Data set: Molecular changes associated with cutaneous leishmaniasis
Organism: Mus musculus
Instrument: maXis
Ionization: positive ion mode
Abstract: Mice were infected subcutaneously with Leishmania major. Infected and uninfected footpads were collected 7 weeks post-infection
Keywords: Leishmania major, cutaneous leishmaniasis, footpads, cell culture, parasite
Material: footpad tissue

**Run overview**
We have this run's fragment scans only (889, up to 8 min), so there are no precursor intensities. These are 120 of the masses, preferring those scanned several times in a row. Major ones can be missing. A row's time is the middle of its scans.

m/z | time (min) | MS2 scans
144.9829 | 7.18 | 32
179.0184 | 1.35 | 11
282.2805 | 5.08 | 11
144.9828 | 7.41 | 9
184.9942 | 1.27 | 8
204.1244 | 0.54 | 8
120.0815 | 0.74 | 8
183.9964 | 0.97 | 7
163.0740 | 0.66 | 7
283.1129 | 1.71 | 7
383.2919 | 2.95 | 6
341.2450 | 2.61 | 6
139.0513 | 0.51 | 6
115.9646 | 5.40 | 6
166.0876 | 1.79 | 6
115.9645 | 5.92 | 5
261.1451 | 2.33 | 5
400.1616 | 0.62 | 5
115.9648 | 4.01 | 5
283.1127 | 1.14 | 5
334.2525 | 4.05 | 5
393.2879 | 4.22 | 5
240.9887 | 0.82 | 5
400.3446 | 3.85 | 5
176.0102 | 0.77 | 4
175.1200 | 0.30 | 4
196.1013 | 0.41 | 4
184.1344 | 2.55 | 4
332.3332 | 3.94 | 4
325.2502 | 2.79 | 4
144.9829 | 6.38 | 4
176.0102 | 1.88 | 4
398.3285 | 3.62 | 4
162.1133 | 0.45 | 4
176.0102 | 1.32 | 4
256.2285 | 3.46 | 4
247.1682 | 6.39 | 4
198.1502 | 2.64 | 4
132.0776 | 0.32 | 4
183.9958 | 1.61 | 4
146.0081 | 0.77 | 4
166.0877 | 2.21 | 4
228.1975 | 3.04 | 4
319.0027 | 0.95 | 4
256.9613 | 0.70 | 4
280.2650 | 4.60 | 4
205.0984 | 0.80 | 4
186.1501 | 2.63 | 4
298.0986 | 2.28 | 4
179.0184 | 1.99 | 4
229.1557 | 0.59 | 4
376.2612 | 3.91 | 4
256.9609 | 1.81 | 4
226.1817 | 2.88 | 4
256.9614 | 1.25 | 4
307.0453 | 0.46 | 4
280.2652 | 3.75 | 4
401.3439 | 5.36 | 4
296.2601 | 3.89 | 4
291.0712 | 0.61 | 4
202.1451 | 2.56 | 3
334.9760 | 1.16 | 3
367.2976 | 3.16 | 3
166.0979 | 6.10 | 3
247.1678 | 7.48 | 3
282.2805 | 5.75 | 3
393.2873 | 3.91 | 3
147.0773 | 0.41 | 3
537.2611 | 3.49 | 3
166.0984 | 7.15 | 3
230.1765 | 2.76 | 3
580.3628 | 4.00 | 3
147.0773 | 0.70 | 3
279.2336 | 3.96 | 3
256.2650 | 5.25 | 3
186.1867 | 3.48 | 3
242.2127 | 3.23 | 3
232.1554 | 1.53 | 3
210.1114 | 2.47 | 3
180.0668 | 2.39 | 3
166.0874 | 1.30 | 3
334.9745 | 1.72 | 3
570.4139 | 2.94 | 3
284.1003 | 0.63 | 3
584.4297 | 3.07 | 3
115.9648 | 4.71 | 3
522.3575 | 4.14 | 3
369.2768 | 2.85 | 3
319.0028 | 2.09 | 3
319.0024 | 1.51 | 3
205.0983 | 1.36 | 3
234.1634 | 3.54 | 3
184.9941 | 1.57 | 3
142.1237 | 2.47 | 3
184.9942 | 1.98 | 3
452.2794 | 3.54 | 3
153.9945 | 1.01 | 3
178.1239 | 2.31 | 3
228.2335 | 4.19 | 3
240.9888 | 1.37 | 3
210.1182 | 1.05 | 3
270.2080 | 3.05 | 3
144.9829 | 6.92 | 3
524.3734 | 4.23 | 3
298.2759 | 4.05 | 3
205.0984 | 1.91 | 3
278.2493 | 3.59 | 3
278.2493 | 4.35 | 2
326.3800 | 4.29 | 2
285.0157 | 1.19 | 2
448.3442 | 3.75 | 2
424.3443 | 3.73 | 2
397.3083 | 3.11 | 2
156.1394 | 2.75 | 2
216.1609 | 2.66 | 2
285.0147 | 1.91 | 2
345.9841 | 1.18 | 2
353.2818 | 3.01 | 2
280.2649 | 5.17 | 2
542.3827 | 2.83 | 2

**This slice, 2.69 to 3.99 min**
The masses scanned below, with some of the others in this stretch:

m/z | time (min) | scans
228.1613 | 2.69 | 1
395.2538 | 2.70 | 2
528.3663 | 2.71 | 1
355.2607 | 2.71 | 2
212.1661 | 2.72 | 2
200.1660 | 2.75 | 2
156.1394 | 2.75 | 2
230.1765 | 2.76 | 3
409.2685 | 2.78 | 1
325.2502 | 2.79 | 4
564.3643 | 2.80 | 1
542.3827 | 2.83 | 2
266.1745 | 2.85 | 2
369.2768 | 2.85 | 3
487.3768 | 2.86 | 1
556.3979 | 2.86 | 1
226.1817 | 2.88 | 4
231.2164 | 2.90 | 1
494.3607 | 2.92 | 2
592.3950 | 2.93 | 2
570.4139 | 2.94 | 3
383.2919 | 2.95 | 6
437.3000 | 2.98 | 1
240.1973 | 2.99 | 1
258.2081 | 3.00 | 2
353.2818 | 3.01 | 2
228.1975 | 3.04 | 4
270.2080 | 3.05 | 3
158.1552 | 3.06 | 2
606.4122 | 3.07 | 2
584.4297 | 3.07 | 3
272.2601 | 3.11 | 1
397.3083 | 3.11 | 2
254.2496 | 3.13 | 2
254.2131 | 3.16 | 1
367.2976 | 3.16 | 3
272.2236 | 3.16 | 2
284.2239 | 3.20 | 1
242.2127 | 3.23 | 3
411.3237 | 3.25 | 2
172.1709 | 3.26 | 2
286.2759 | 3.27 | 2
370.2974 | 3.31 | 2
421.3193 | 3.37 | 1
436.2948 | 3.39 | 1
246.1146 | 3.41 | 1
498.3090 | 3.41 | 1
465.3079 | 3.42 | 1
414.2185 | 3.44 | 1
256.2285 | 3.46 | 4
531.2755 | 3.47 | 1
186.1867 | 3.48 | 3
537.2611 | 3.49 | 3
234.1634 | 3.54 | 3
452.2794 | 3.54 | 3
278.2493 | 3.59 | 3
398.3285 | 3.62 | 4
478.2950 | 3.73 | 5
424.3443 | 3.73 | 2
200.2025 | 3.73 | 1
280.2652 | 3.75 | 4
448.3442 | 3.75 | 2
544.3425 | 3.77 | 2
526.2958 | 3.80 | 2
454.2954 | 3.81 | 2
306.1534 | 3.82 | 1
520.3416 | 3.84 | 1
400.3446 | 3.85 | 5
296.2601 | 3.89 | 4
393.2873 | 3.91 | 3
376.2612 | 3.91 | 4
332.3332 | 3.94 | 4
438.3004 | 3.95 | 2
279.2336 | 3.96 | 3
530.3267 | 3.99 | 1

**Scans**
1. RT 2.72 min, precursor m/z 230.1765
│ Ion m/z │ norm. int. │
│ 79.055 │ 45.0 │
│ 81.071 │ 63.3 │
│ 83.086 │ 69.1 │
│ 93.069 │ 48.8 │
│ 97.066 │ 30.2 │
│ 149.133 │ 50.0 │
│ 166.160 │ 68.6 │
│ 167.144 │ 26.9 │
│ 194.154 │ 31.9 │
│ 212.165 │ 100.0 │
Likely formula C12H23NO3 ([M+H]+, ion C12H24NO3+). Likely class: Fatty Acyls. This scan alone may not settle the call.
Annotated peaks: 79.055 C6H7+; 81.071 C6H9+ (C6H15NO3 lost); 83.086 C6H11+ (C6H13NO3 lost); 93.069 C7H9+; 97.066 C6H9O+ (C6H15NO2 lost); 149.133 C11H17+; 166.160 C11H20N+ (CH2O2 + H2O lost); 167.144 C11H19O+ (CH5NO2 lost); 194.154 C12H20NO+ (2 H2O lost); 212.165 C12H22NO2+ (H2O lost)
Structure candidates for C12H23NO3 [M+H]+, most likely first: 0.19 12-amino-12-oxododecanoic acid, NC(=O)CCCCCCCCCCC(=O)O (in silico); 0.81 not listed

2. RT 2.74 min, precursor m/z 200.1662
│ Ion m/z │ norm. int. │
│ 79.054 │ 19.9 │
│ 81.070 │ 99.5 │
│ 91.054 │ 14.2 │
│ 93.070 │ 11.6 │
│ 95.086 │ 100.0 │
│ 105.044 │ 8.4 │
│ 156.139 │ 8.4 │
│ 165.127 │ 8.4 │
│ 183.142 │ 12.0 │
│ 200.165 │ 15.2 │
Tentative composition C11H22NO2+.
Annotated peaks: 79.054 C6H7+; 81.070 C6H9+ (C5H13NO2 lost); 91.054 C7H7+; 93.070 C7H9+; 95.086 C7H11+ (C4H11NO2 lost); 156.139 C9H18NO+ (C2H4O lost); 165.127 C11H17O+ (H2O + NH3 lost); 200.165 precursor

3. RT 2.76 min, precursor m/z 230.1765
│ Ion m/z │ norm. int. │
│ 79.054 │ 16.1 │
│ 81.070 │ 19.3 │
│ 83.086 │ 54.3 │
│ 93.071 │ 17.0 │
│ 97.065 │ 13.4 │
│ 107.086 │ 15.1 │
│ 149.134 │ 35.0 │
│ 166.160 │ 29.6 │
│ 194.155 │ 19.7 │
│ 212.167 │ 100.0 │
Likely formula C12H23NO3 ([M+H]+, ion C12H24NO3+). Likely class: Fatty Acyls.
Annotated peaks: 79.054 C6H7+; 81.070 C6H9+ (C6H15NO3 lost); 83.086 C6H11+ (C6H13NO3 lost); 93.071 C7H9+; 97.065 C6H9O+ (C6H15NO2 lost); 107.086 C8H11+; 149.134 C11H17+; 166.160 C11H20N+ (CH2O2 + H2O lost); 194.155 C12H20NO+ (2 H2O lost); 212.167 C12H22NO2+ (H2O lost)
Structure candidates for C12H23NO3 [M+H]+, most likely first: 0.21 12-amino-12-oxododecanoic acid, NC(=O)CCCCCCCCCCC(=O)O (in silico); 0.79 not listed

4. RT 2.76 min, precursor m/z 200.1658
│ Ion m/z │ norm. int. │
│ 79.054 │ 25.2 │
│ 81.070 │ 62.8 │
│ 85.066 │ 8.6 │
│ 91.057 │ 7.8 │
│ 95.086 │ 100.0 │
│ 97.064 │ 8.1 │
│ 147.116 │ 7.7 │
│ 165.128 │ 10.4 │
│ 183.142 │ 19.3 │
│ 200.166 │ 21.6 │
Tentative composition C11H22NO2+.
Annotated peaks: 79.054 C6H7+; 81.070 C6H9+ (C5H13NO2 lost); 85.066 C5H9O+ (C6H13NO lost); 95.086 C7H11+ (C4H11NO2 lost); 97.064 C6H9O+ (C5H13NO lost); 147.116 C11H15+ (2 H2O + NH3 lost); 165.128 C11H17O+ (H2O + NH3 lost); 200.166 precursor

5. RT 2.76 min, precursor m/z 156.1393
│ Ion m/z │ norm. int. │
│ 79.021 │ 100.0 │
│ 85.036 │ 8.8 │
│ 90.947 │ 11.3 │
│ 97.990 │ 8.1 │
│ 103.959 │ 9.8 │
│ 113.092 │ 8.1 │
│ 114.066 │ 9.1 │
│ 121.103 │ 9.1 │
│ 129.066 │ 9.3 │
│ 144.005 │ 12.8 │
Tentative composition C9H18NO+. Much of the strong signal is not assigned to this ion.

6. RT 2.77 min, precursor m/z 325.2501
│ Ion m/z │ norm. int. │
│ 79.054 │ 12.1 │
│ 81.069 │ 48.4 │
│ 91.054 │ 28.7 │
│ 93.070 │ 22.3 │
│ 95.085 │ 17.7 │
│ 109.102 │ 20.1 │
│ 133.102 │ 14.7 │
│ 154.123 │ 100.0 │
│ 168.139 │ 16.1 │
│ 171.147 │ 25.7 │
Tentative composition C18H33N2O3+.
Annotated peaks: 79.054 C6H7+; 81.069 C6H9+; 91.054 C7H7+; 93.070 C7H9+; 95.085 C7H11+; 109.102 C8H13+; 133.102 C10H13+ (C8H20N2O3 lost); 154.123 C9H16NO+ (C9H17NO2 lost); 168.139 C10H18NO+ (C8H15NO2 lost)

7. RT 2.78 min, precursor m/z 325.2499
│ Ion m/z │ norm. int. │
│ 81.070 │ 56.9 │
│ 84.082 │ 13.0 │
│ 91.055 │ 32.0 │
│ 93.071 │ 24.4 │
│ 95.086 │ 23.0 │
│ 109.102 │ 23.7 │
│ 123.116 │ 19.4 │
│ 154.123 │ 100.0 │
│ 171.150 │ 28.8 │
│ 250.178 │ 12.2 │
Tentative composition C18H33N2O3+.
Annotated peaks: 81.070 C6H9+; 84.082 C5H10N+; 91.055 C7H7+; 93.071 C7H9+; 95.086 C7H11+; 109.102 C8H13+; 123.116 C9H15+; 154.123 C9H16NO+ (C9H17NO2 lost); 171.150 C9H19N2O+ (C9H14O2 lost); 250.178 C15H24NO2+ (C3H9NO lost)

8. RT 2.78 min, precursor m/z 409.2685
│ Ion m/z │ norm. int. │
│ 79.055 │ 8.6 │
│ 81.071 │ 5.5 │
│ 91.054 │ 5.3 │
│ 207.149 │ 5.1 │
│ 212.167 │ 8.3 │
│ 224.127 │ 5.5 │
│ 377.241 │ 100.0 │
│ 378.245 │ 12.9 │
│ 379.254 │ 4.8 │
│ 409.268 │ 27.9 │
Neutral losses: CH4O to 377.241. Fragments with one fitting formula: 81.071 C6H9+.

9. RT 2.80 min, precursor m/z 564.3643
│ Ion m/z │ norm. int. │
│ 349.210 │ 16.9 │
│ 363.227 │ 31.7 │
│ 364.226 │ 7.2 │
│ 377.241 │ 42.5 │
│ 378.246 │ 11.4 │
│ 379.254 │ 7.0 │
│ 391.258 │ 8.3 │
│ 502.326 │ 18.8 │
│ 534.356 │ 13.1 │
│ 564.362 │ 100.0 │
Neutral losses: CH2O to 534.356.

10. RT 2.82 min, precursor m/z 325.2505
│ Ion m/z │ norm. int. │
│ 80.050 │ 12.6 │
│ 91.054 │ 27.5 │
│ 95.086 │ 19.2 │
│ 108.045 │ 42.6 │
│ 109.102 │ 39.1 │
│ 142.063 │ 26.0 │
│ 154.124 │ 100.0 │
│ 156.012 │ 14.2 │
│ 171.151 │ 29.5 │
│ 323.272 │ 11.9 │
Tentative composition C18H33N2O3+. This scan alone may not settle the call.
Annotated peaks: 80.050 C5H6N+; 91.054 C7H7+; 95.086 C7H11+; 108.045 C6H6NO+; 109.102 C8H13+; 154.124 C9H16NO+ (C9H17NO2 lost); 171.151 C9H19N2O+ (C9H14O2 lost)

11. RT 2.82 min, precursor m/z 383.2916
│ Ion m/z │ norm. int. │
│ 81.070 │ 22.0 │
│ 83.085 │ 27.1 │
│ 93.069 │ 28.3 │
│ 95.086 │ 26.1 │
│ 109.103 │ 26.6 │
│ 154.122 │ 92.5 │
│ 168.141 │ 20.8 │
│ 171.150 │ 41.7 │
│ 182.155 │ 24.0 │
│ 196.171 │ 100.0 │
Tentative composition C21H39N2O4+. This scan alone may not settle the call.
Annotated peaks: 81.070 C6H9+; 83.085 C6H11+; 93.069 C7H9+; 95.086 C7H11+; 109.103 C8H13+; 154.122 C9H16NO+; 168.141 C10H18NO+; 171.150 C9H19N2O+; 182.155 C11H20NO+; 196.171 C12H22NO+ (C9H17NO3 lost)

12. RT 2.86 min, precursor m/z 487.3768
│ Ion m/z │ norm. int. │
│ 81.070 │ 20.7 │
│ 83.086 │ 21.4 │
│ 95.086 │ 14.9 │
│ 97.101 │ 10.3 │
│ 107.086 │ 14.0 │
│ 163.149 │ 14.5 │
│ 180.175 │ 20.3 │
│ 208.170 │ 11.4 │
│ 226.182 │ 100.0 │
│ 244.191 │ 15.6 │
Composition C26H51N2O6+; not identified further.
Annotated peaks: 81.070 C6H9+; 83.086 C6H11+; 95.086 C7H11+; 97.101 C7H13+; 107.086 C8H11+; 163.149 C12H19+; 180.175 C12H22N+; 208.170 C13H22NO+; 226.182 C13H24NO2+; 244.191 C13H26NO3+

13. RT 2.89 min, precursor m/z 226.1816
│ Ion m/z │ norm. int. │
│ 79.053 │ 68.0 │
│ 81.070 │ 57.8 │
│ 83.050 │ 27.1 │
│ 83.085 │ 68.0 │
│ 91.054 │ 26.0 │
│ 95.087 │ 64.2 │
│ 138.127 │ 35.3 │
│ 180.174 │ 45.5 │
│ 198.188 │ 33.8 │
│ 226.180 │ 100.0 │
Composition C13H24NO2+; not identified further.
Annotated peaks: 79.053 C6H7+ (C7H17NO2 lost); 81.070 C6H9+ (C7H15NO2 lost); 83.050 C5H7O+ (C8H17NO lost); 83.085 C6H11+ (C7H13NO2 lost); 91.054 C7H7+; 95.087 C7H11+ (C6H13NO2 lost); 138.127 C9H16N+ (C4H8O2 lost); 180.174 C12H22N+ (CH2O2 lost); 198.188 C12H24NO+ (CO lost); 226.180 precursor

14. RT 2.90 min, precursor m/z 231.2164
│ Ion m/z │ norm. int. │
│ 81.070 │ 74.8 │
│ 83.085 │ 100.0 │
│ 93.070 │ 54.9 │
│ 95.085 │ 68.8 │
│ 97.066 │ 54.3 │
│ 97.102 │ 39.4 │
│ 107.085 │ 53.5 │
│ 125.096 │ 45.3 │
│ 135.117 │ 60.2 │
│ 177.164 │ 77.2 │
Unassigned.

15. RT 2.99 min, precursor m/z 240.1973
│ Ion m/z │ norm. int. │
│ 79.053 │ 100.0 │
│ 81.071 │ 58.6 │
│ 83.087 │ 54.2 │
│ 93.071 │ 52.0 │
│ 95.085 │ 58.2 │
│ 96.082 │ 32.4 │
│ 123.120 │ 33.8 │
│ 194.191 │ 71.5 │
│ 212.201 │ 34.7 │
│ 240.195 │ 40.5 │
Composition C14H26NO2+; not identified further.
Annotated peaks: 79.053 C6H7+ (C8H19NO2 lost); 81.071 C6H9+ (C8H17NO2 lost); 83.087 C6H11+ (C8H15NO2 lost); 93.071 C7H9+ (C7H17NO2 lost); 95.085 C7H11+ (C7H15NO2 lost); 96.082 C6H10N+ (C8H16O2 lost); 194.191 C13H24N+ (CH2O2 lost); 212.201 C13H26NO+ (CO lost); 240.195 precursor

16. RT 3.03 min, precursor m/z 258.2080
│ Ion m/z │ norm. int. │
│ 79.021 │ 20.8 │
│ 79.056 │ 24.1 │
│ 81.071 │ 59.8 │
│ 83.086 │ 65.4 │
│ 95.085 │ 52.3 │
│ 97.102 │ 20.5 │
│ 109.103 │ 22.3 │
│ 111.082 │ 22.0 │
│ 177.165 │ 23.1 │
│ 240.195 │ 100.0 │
Likely formula C14H27NO3 ([M+H]+, ion C14H28NO3+).
Annotated peaks: 79.056 C6H7+; 81.071 C6H9+ (C8H19NO3 lost); 83.086 C6H11+ (C8H17NO3 lost); 95.085 C7H11+ (C7H17NO3 lost); 97.102 C7H13+ (C7H15NO3 lost); 109.103 C8H13+ (C6H15NO3 lost); 111.082 C7H11O+ (C7H17NO2 lost); 177.165 C13H21+; 240.195 C14H26NO2+ (H2O lost)
Structure candidates for C14H27NO3 [M+H]+, most likely first: 0.15 14-amino-14-oxotetradecanoic acid, NC(=O)CCCCCCCCCCCCC(=O)O (in silico); 0.85 not listed

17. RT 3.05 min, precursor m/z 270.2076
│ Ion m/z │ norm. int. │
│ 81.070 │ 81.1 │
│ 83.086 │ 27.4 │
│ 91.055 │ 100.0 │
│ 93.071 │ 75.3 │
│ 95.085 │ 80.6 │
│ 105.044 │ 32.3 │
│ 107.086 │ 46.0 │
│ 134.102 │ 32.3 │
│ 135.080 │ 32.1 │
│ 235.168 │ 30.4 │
Composition C15H28NO3+; not identified further.
Annotated peaks: 81.070 C6H9+ (C9H19NO3 lost); 83.086 C6H11+ (C9H17NO3 lost); 91.055 C7H7+; 93.071 C7H9+ (C8H19NO3 lost); 95.085 C7H11+ (C8H17NO3 lost); 107.086 C8H11+ (C7H17NO3 lost); 135.080 C9H11O+; 235.168 C15H23O2+ (H2O + NH3 lost)

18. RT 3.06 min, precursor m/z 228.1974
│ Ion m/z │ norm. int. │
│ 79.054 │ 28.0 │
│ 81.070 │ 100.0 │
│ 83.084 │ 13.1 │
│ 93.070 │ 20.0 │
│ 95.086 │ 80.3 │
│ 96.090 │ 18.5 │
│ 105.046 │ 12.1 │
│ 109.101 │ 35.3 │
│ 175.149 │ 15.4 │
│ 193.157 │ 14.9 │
Composition C13H26NO2+; not identified further.
Annotated peaks: 79.054 C6H7+; 81.070 C6H9+ (C7H17NO2 lost); 93.070 C7H9+; 95.086 C7H11+ (C6H15NO2 lost); 109.101 C8H13+ (C5H13NO2 lost); 175.149 C13H19+ (2 H2O + NH3 lost)

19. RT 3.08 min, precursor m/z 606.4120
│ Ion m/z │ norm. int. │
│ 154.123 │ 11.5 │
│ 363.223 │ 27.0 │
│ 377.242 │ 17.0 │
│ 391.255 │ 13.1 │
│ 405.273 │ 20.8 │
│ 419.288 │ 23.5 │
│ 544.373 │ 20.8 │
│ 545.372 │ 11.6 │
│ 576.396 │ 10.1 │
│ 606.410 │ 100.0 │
Unassigned.

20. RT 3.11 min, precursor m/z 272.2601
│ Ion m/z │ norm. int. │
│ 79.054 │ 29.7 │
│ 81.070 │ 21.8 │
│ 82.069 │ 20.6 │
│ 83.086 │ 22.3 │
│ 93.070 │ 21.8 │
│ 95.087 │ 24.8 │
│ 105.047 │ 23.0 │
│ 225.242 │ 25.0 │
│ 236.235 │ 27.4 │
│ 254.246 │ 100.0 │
Composition C16H34NO2+; not identified further.
Annotated peaks: 79.054 C6H7+; 81.070 C6H9+; 83.086 C6H11+ (C10H23NO2 lost); 93.070 C7H9+; 95.087 C7H11+; 254.246 C16H32NO+ (H2O lost)

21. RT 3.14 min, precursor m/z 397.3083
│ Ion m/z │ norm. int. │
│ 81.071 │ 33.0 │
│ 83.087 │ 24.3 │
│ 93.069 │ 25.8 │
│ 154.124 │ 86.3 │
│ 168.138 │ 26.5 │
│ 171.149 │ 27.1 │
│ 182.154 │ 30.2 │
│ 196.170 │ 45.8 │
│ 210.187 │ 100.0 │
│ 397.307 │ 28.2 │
Composition C22H41N2O4+; not identified further.
Annotated peaks: 81.071 C6H9+; 83.087 C6H11+; 93.069 C7H9+; 154.124 C9H16NO+; 168.138 C10H18NO+; 171.149 C9H19N2O+; 182.154 C11H20NO+; 196.170 C12H22NO+; 210.187 C13H24NO+ (C9H17NO3 lost); 397.307 precursor

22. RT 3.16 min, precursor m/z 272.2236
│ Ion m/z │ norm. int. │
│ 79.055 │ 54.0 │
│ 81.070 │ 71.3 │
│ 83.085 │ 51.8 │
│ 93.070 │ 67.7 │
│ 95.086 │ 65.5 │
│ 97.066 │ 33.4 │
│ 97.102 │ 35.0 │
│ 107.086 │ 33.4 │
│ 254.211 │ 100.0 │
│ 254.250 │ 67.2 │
Tentatively Gly-C13:0, CCCCCCCCCCCCC(=O)NCC(=O)O or a related isomer (C15H29NO3, [M+H]+).
Annotated peaks: 79.055 C6H7+; 81.070 C6H9+ (C9H21NO3 lost); 83.085 C6H11+ (C9H19NO3 lost); 93.070 C7H9+; 95.086 C7H11+ (C8H19NO3 lost); 97.066 C6H9O+ (C9H21NO2 lost); 97.102 C7H13+ (C8H17NO3 lost); 107.086 C8H11+; 254.211 C15H28NO2+ (H2O lost)

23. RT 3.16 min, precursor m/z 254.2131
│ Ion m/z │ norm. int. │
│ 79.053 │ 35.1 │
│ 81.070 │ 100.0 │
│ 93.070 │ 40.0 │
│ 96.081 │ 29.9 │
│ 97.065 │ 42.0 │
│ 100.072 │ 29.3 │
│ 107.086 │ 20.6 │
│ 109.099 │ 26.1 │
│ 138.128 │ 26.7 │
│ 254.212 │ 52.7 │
Appears at about the same time as scan 22, and the two masses fit one molecule, C15H29NO3, as [M+H]+ there and [M+H-H2O]+ here. So this ion is probably C15H28NO2+.
Annotated peaks: 79.053 C6H7+ (C9H21NO2 lost); 81.070 C6H9+ (C9H19NO2 lost); 93.070 C7H9+ (C8H19NO2 lost); 96.081 C6H10N+ (C9H18O2 lost); 97.065 C6H9O+ (C9H19NO lost); 107.086 C8H11+ (C7H17NO2 lost); 138.128 C9H16N+ (C6H12O2 lost); 254.212 precursor

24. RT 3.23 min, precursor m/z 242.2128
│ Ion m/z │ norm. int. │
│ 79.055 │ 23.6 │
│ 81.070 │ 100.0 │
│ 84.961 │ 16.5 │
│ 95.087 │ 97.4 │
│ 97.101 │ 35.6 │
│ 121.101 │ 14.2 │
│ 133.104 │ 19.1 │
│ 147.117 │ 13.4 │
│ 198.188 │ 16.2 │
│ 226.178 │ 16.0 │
Composition C14H28NO2+; not identified further.
Annotated peaks: 79.055 C6H7+; 81.070 C6H9+ (C8H19NO2 lost); 95.087 C7H11+ (C7H17NO2 lost); 97.101 C7H13+ (C7H15NO2 lost); 121.101 C9H13+; 147.117 C11H15+; 198.188 C12H24NO+ (C2H4O lost)

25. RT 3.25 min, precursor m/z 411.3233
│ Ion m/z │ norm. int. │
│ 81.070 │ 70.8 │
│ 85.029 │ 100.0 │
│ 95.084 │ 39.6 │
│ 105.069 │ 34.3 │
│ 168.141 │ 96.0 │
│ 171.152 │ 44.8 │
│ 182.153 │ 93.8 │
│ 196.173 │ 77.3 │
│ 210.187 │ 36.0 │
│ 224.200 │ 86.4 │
Composition C23H43N2O4+; not identified further. Another ion of the same compound would help confirm this.
Annotated peaks: 81.070 C6H9+; 85.029 C4H5O2+; 95.084 C7H11+; 105.069 C8H9+; 171.152 C9H19N2O+; 182.153 C11H20NO+; 210.187 C13H24NO+; 224.200 C14H26NO+ (C9H17NO3 lost)

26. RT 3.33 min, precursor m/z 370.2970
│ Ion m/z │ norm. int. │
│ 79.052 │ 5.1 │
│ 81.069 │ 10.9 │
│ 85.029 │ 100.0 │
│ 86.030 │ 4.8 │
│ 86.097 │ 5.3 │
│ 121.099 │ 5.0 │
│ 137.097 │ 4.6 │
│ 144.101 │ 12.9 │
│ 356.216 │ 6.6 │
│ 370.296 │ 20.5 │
Composition C21H40NO4+; not identified further.
Annotated peaks: 81.069 C6H9+; 85.029 C4H5O2+; 86.097 C5H12N+; 137.097 C9H13O+; 144.101 C7H14NO2+; 370.296 precursor

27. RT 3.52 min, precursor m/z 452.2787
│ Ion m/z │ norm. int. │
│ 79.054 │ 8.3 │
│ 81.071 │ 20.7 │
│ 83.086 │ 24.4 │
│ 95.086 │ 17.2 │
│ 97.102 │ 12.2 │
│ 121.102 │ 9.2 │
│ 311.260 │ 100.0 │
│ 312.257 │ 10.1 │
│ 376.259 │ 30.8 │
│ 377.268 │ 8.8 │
lysophosphatidylethanolamine; LPE 16:1; C21H42NO7P; [M+H]+.
Annotated peaks: 79.054 C6H7+; 81.071 C6H9+; 83.086 C6H11+; 95.086 C7H11+; 97.102 C7H13+; 121.102 C9H13+; 311.260 C19H35O3+ (C2H8NO4P lost); 312.257 C18H34NO3+ (C3H9O4P lost); 376.259 C19H39NO4P+ (C2H4O3 lost)

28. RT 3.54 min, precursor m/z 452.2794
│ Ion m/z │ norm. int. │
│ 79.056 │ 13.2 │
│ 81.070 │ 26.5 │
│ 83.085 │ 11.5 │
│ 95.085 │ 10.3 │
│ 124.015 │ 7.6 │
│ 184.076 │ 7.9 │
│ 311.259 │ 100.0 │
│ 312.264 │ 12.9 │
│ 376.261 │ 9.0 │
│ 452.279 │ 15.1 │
Composition C21H43NO7P+; not identified further.
Annotated peaks: 79.056 C6H7+; 81.070 C6H9+; 83.085 C6H11+; 95.085 C7H11+; 124.015 C2H7NO3P+; 311.259 C19H35O3+ (C2H8NO4P lost); 376.261 C19H39NO4P+ (C2H4O3 lost); 452.279 precursor

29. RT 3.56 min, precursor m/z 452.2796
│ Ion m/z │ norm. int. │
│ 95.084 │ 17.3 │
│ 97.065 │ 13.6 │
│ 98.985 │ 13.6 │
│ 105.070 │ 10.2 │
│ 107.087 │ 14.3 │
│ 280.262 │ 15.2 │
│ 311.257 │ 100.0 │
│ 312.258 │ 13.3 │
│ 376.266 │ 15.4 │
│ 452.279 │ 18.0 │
lysophosphatidylethanolamine; LPE 16:1; C21H42NO7P; [M+H]+.
Annotated peaks: 97.065 C6H9O+; 98.985 H4O4P+; 105.070 C8H9+; 107.087 C8H11+; 280.262 C18H34NO+ (C3H9O6P lost); 311.257 C19H35O3+ (C2H8NO4P lost); 376.266 C19H39NO4P+ (C2H4O3 lost); 452.279 precursor

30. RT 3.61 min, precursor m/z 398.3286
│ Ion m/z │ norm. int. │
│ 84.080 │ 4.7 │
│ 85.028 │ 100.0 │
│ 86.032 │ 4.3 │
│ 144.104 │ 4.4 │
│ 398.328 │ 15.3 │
Lipid: CAR 16:1 (C23H43NO4, [M+H]+). Double-bond position and branching are not determined.
Annotated peaks: 84.080 C5H10N+; 85.028 C4H5O2+; 144.104 C7H14NO2+; 398.328 precursor

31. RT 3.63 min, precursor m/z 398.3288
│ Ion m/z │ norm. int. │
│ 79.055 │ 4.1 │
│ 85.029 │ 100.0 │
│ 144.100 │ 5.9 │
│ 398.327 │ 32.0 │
CAR 16:1, C23H43NO4, [M+H]+; acylcarnitine by its class-specific fragments. The chain is known only by its carbons and double bonds.
Annotated peaks: 79.055 C6H7+; 85.029 C4H5O2+; 398.327 precursor

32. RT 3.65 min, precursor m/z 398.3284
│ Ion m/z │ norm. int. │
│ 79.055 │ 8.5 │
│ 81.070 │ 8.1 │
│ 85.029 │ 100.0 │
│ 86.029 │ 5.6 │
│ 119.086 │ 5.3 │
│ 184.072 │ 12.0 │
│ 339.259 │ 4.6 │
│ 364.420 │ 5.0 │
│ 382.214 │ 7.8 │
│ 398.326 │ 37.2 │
Lipid: CAR 16:1 (C23H43NO4, [M+H]+).
Annotated peaks: 79.055 C6H7+; 81.070 C6H9+; 85.029 C4H5O2+; 119.086 C9H11+; 398.326 precursor

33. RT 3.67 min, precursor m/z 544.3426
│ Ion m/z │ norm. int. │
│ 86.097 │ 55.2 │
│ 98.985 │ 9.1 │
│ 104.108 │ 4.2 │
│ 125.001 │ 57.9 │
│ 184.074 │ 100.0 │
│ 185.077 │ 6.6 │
[M+H]+ of LPC 20:4, C28H50NO7P (rule-based lipid annotation). Double-bond position and branching are not determined.
Annotated peaks: 86.097 C5H12N+; 98.985 H4O4P+; 104.108 C5H14NO+; 125.001 C2H6O4P+; 184.074 C5H15NO4P+

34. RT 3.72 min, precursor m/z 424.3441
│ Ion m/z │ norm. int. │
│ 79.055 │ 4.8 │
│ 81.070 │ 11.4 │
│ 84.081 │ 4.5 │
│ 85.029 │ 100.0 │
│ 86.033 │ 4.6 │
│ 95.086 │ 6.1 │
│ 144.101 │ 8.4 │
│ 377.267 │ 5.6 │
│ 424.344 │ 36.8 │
Composition C25H46NO4+; not identified further.
Annotated peaks: 79.055 C6H7+; 81.070 C6H9+; 84.081 C5H10N+; 85.029 C4H5O2+; 95.086 C7H11+; 144.101 C7H14NO2+; 424.344 precursor

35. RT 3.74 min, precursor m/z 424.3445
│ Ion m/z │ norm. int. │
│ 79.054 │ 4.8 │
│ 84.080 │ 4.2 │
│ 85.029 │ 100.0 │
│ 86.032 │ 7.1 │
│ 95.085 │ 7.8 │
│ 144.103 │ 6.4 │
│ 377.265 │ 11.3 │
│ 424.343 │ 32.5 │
Composition C25H46NO4+; not identified further. Likely class: Fatty Acyls.
Annotated peaks: 79.054 C6H7+; 84.080 C5H10N+; 85.029 C4H5O2+; 95.085 C7H11+; 144.103 C7H14NO2+; 424.343 precursor

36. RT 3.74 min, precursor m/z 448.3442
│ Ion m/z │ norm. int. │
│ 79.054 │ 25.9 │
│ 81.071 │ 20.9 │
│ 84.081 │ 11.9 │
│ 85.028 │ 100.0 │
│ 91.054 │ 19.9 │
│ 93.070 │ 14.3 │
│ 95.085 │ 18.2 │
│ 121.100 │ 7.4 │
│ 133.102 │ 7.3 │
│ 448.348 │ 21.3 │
C27H45NO4, [M+H]+: CAR 20:4 or an isomer (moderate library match). The chain is known only by its carbons and double bonds.
Annotated peaks: 79.054 C6H7+; 81.071 C6H9+; 84.081 C5H10N+; 85.028 C4H5O2+; 91.054 C7H7+; 93.070 C7H9+; 95.085 C7H11+; 121.100 C9H13+; 133.102 C10H13+; 448.348 precursor

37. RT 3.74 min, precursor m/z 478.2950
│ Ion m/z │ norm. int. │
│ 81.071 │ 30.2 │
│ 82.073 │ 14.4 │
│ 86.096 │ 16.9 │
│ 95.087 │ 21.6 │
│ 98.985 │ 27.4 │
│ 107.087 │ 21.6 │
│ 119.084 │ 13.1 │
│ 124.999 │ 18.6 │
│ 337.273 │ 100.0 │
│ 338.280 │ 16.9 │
Fragments are those of a lysophosphatidylethanolamine. Mass fits LPE 18:2, C23H44NO7P, as [M+H]+. Double-bond position and branching are not determined.
Annotated peaks: 81.071 C6H9+; 95.087 C7H11+; 98.985 H4O4P+; 107.087 C8H11+; 119.084 C9H11+; 337.273 C21H37O3+ (C2H8NO4P lost); 338.280 C17H41NO3P+ (C6H4O4 lost)

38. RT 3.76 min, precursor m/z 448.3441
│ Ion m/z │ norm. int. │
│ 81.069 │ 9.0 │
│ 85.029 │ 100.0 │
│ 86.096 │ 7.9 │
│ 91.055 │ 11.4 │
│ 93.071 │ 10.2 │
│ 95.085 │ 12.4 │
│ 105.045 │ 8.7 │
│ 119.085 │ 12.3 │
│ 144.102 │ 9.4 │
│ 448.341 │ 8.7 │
Composition C27H46NO4+; not identified further.
Annotated peaks: 81.069 C6H9+; 85.029 C4H5O2+; 86.096 C5H12N+; 91.055 C7H7+; 93.071 C7H9+; 95.085 C7H11+; 119.085 C9H11+; 144.102 C7H14NO2+; 448.341 precursor

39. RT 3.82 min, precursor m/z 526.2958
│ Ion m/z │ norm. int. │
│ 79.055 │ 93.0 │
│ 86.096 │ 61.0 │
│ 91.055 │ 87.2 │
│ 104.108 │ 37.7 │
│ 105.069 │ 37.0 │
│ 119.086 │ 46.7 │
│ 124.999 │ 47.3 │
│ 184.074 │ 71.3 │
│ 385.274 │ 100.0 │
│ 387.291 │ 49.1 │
Composition C27H45NO7P+; not identified further. Likely class: Glycerophospholipids.
Annotated peaks: 79.055 C6H7+; 86.096 C5H12N+; 91.055 C7H7+; 104.108 C5H14NO+; 105.069 C8H9+; 119.086 C9H11+; 124.999 C2H6O4P+; 184.074 C5H15NO4P+; 385.274 C25H37O3+ (C2H8NO4P lost); 387.291 C25H39O3+ (C2H6NO4P lost)

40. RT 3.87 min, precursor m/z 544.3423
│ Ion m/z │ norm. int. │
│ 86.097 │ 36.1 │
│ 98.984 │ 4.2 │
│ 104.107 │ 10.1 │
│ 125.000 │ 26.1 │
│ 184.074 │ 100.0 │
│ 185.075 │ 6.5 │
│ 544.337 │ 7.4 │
[M+H]+ of LPC 20:4, C28H50NO7P (rule-based lipid annotation). The chain is known only by its carbons and double bonds.
Annotated peaks: 86.097 C5H12N+; 98.984 H4O4P+; 104.107 C5H14NO+; 125.000 C2H6O4P+; 184.074 C5H15NO4P+; 544.337 precursor

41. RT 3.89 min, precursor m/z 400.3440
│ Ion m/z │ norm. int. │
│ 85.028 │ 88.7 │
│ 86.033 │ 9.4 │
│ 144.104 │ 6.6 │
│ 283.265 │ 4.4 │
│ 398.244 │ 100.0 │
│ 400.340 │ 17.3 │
Composition C23H46NO4+; not identified further.

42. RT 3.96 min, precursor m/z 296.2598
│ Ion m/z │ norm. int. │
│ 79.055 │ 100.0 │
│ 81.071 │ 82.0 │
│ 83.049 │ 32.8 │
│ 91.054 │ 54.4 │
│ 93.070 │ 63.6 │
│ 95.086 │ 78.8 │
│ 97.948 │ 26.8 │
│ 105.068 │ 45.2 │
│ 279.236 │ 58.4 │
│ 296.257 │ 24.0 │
Composition C18H34NO2+; not identified further.
Annotated peaks: 79.055 C6H7+; 81.071 C6H9+; 83.049 C5H7O+; 91.054 C7H7+; 93.070 C7H9+; 95.086 C7H11+; 296.257 precursor

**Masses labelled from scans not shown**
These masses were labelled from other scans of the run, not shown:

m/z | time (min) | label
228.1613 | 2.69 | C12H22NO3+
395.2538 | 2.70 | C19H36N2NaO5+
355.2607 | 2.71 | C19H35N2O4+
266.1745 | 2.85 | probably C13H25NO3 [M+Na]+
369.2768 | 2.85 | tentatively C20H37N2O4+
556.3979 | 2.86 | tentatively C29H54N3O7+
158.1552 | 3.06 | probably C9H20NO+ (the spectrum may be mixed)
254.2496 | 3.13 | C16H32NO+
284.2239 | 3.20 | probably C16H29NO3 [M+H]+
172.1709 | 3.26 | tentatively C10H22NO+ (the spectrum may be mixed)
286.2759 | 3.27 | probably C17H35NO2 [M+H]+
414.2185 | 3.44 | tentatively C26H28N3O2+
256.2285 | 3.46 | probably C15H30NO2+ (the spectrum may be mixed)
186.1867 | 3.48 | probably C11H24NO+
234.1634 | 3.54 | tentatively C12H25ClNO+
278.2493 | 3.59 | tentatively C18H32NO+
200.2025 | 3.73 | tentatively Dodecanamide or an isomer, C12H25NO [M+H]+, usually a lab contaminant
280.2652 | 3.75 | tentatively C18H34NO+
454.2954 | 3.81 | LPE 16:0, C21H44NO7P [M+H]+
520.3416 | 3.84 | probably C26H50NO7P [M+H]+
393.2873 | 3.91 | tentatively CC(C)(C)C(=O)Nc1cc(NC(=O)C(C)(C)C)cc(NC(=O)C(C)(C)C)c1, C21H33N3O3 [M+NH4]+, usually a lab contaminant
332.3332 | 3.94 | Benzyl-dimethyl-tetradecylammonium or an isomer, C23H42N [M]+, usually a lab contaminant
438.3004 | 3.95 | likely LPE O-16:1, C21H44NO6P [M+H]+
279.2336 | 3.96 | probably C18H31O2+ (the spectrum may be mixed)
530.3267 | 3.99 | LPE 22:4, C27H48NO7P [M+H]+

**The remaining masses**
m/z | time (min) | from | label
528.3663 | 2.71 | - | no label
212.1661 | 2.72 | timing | probably [M+H-H2O]+ of the molecule that gives 230.1765 (C12H23NO3)
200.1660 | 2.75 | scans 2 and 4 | tentatively C11H22NO2+
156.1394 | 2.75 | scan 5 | tentatively C9H18NO+ (the spectrum may be mixed)
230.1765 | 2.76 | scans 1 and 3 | probably C12H23NO3 [M+H]+
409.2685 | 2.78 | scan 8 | no label
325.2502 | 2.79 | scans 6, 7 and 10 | tentatively C18H33N2O3+
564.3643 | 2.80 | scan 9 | no label
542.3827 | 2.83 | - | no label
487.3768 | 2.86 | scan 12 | C26H51N2O6+
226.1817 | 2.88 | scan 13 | C13H24NO2+
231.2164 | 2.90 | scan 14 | no label
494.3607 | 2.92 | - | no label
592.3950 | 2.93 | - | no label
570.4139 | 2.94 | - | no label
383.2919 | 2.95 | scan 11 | tentatively C21H39N2O4+
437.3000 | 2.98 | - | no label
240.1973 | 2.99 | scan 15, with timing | probably [M+H-H2O]+ of the molecule that gives 258.2081 (C14H27NO3)
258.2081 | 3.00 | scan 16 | probably C14H27NO3 [M+H]+
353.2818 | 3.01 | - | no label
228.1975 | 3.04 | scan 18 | C13H26NO2+
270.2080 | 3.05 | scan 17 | C15H28NO3+
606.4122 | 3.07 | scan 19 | no label
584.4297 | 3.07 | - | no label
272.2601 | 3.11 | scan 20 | C16H34NO2+
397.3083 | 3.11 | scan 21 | C22H41N2O4+
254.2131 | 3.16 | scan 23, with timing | probably [M+H-H2O]+ of the molecule that gives 272.2236 (tentatively Gly-C13:0 or an isomer)
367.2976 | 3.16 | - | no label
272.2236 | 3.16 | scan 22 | tentatively Gly-C13:0 or an isomer, C15H29NO3 [M+H]+
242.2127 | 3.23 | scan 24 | C14H28NO2+
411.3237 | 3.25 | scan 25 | probably C23H43N2O4+
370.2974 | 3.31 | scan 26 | C21H40NO4+
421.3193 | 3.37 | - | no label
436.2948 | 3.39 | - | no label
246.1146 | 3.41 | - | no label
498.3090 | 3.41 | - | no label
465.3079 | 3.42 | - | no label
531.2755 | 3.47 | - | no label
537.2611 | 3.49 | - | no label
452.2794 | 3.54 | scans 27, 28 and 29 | LPE 16:1, C21H42NO7P [M+H]+
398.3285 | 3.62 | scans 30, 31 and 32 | CAR 16:1, C23H43NO4 [M+H]+
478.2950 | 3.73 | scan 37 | LPE 18:2, C23H44NO7P [M+H]+
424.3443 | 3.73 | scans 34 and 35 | C25H46NO4+
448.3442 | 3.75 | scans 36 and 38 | tentatively CAR 20:4 or an isomer, C27H45NO4 [M+H]+
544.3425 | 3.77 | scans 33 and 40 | LPC 20:4, C28H50NO7P [M+H]+
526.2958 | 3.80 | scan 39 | C27H45NO7P+
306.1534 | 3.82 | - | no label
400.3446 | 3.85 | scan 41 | probably C23H46NO4+
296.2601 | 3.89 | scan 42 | C18H34NO2+
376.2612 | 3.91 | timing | probably [M+H]+ of the molecule that gives 393.2873 (C21H33N3O3), usually a lab contaminant

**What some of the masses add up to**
- At 2.76 min, 2 masses probably come from one molecule, C12H23NO3: 230.1765 [M+H]+ and 212.1661 [M+H-H2O]+.
- At 3.00 min, 2 masses probably come from one molecule, C14H27NO3: 258.2081 [M+H]+ and 240.1973 [M+H-H2O]+.
- At 3.16 min, 2 masses probably come from one molecule, tentatively Gly-C13:0 or an isomer (C15H29NO3): 272.2236 [M+H]+ and 254.2131 [M+H-H2O]+.
- At 3.91 min, 2 masses probably come from one molecule, tentatively CC(C)(C)C(=O)Nc1cc(NC(=O)C(C)(C)C)cc(NC(=O)C(C)(C)C)c1 (C21H33N3O3), usually a lab contaminant: 393.2873 [M+NH4]+ and 376.2612 [M+H]+.